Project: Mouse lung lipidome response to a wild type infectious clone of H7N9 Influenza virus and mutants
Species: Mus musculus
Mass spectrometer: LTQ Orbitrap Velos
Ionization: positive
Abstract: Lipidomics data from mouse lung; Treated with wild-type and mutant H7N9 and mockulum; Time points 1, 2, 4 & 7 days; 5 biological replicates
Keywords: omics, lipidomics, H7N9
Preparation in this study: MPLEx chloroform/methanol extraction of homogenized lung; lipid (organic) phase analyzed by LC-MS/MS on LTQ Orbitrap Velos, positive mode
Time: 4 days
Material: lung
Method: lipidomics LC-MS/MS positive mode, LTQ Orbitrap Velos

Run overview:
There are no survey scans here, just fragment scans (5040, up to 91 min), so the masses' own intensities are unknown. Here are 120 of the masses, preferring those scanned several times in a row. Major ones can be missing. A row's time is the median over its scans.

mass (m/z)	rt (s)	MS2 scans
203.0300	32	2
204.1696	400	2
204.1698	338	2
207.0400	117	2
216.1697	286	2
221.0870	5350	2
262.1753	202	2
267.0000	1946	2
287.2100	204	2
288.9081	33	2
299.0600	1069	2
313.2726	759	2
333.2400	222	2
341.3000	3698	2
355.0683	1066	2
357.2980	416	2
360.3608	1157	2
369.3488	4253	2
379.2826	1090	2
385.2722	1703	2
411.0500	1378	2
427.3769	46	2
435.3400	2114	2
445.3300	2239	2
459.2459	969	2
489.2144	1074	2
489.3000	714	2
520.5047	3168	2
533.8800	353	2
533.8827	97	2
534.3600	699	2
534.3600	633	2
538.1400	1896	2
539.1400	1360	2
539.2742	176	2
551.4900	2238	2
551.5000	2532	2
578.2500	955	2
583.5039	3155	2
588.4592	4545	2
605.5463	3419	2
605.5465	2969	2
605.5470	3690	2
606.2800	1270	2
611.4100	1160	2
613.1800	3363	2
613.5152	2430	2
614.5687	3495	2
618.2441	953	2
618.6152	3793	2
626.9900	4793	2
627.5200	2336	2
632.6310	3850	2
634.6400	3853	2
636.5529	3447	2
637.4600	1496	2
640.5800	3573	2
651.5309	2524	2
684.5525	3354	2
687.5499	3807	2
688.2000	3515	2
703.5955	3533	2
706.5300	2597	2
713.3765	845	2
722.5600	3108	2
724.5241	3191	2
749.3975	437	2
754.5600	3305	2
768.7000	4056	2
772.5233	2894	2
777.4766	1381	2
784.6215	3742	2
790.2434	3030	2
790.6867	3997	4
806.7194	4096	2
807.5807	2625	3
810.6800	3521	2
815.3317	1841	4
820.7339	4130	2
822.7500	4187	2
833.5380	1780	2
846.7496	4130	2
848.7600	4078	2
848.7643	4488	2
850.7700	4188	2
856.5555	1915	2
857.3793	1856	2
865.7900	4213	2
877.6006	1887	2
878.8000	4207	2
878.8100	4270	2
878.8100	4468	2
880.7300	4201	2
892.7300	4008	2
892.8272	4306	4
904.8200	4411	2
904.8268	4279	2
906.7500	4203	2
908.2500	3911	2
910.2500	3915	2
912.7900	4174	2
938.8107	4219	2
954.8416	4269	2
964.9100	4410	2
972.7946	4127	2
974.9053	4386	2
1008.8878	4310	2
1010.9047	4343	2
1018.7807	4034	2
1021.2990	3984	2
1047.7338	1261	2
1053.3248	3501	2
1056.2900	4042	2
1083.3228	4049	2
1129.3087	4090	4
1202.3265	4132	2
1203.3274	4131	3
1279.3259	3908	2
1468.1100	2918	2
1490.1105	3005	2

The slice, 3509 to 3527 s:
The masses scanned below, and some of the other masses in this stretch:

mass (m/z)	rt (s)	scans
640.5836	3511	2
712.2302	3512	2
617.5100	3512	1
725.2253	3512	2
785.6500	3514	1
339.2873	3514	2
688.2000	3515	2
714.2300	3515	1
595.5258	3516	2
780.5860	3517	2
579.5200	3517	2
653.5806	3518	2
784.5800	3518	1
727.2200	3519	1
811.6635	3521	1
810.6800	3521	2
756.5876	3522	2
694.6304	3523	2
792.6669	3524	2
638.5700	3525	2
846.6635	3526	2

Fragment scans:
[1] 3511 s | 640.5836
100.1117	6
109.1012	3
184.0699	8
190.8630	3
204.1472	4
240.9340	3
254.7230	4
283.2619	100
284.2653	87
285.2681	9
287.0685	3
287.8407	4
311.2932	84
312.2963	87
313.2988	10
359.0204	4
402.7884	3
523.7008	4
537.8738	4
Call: Best ion formula, uncertain: C39H78NO5+.

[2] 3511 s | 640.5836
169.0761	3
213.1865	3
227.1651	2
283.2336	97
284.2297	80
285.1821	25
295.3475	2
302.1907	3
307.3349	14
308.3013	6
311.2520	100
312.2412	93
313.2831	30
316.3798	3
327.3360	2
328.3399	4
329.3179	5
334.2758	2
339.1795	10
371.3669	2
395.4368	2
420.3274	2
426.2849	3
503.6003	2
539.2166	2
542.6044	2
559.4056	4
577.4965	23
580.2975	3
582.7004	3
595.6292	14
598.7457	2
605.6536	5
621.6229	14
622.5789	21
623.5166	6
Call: Best ion formula, uncertain: C39H78NO5+. Much of the strong signal is not assigned to this ion.

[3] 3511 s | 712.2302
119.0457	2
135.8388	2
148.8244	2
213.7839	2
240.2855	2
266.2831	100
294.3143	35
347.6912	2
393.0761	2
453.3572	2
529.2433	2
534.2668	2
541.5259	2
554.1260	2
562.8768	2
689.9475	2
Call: Tentative formulas, best first: C30H44NNaO15P+, score 0.17.

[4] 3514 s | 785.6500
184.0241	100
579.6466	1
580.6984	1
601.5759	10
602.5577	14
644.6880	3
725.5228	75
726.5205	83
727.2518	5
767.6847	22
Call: Best ion formula, uncertain: C45H90N2O6P+. Much of the strong signal is not assigned to this ion.

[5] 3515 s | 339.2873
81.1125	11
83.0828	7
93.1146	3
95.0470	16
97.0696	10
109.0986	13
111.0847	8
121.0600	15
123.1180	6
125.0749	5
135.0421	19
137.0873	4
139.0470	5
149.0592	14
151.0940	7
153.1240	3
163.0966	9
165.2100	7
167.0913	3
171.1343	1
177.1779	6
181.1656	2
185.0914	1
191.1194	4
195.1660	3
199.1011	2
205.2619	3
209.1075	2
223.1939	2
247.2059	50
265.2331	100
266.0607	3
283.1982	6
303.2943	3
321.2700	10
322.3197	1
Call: The ion is C21H39O3+. This scan alone may not settle the call. Much of the strong signal is not assigned to this ion.

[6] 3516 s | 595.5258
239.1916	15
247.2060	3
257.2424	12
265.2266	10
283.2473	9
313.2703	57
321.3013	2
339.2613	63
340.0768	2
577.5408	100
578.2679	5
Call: Best ion formula, uncertain: C37H71O5+. This scan alone may not settle the call. Much of the strong signal is not assigned to this ion.

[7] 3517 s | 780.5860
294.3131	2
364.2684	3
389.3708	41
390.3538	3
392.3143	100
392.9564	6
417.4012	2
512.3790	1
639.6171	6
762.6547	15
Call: The ion is C45H83NO7P+. This scan alone may not settle the call. (p = 0.98)

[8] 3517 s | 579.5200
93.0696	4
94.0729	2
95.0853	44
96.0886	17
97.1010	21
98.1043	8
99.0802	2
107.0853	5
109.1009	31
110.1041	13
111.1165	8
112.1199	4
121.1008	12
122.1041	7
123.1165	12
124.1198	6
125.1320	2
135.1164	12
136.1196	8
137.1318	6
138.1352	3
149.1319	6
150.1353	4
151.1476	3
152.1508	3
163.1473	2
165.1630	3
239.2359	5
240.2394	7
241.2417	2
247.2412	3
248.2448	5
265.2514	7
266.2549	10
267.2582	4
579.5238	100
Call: By mass alone: 123.1165 C9H15+, 121.1008 C9H13+, 109.1009 C8H13+, 97.1010 C7H13+, 95.0853 C7H11+.

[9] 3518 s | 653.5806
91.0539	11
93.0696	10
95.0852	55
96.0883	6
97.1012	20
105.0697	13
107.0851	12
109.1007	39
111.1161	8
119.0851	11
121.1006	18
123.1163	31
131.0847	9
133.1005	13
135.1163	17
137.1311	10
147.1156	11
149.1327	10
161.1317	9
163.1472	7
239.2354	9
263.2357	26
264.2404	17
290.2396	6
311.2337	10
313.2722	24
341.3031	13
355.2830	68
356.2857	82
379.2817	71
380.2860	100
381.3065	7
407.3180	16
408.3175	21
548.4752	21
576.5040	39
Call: Best ion formula, uncertain: C39H77N2O5+. This ion alone may not settle the call. (p = 0.50)

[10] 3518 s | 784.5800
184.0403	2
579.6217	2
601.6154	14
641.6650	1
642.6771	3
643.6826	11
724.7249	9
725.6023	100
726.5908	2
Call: Best ion formula, uncertain: C44H83NO8P+. This scan alone may not settle the call. Much of the strong signal is not assigned to this ion.

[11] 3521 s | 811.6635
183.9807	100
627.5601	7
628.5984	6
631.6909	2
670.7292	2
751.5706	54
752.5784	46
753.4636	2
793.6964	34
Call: Best ion formula, uncertain: C47H92N2O6P+. This scan alone may not settle the call.

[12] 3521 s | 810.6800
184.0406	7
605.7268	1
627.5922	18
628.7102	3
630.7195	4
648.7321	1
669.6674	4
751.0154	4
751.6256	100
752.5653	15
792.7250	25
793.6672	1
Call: Best ion formula, uncertain: C48H92NO8+. This scan alone may not settle the call.

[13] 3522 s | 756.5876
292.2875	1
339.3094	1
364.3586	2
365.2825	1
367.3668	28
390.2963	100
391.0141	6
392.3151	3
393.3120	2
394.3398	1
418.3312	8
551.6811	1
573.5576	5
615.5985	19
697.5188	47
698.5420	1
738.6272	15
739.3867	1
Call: The ion is C43H83NO7P+. This scan alone may not settle the call.

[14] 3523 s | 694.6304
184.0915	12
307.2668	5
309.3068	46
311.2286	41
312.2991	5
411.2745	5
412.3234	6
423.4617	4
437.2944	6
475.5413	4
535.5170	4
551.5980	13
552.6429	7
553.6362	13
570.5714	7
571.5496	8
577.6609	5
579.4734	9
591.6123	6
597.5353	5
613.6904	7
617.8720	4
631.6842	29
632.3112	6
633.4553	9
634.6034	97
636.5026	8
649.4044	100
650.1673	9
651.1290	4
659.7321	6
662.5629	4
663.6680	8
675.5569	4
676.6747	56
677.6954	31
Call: Best ion formula, uncertain: C43H84NO5+. Much of the strong signal is not assigned to this ion.

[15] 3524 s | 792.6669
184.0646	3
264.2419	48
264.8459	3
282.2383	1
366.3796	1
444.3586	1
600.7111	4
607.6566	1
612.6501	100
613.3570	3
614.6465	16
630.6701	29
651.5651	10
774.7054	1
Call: The ion is C48H90NO7+. This scan alone may not settle the call.

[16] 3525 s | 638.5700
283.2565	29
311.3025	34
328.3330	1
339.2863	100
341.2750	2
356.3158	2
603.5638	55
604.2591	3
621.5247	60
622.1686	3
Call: Best ion formula, uncertain: C39H76NO5+.

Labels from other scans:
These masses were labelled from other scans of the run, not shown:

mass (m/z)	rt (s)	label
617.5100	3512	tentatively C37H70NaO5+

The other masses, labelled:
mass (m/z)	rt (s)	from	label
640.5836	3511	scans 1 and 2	tentatively C39H78NO5+
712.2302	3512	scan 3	unknown
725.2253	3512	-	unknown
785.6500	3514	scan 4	tentatively C45H90N2O6P+ (the spectrum may be mixed)
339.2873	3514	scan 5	probably C21H39O3+ (the spectrum may be mixed)
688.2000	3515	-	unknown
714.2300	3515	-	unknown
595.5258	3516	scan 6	tentatively C37H71O5+ (the spectrum may be mixed)
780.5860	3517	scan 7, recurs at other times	probably C45H83NO7P+ (perhaps background, or a peak's tail)
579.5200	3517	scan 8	unknown
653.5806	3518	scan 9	tentatively C39H77N2O5+
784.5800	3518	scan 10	tentatively C44H83NO8P+ (the spectrum may be mixed)
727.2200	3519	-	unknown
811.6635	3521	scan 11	tentatively C47H92N2O6P+
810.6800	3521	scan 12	tentatively C48H92NO8+
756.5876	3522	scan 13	probably C43H83NO7P+
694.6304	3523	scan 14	tentatively C43H84NO5+ (the spectrum may be mixed)
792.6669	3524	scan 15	probably C48H90NO7+
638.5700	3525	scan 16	tentatively C39H76NO5+
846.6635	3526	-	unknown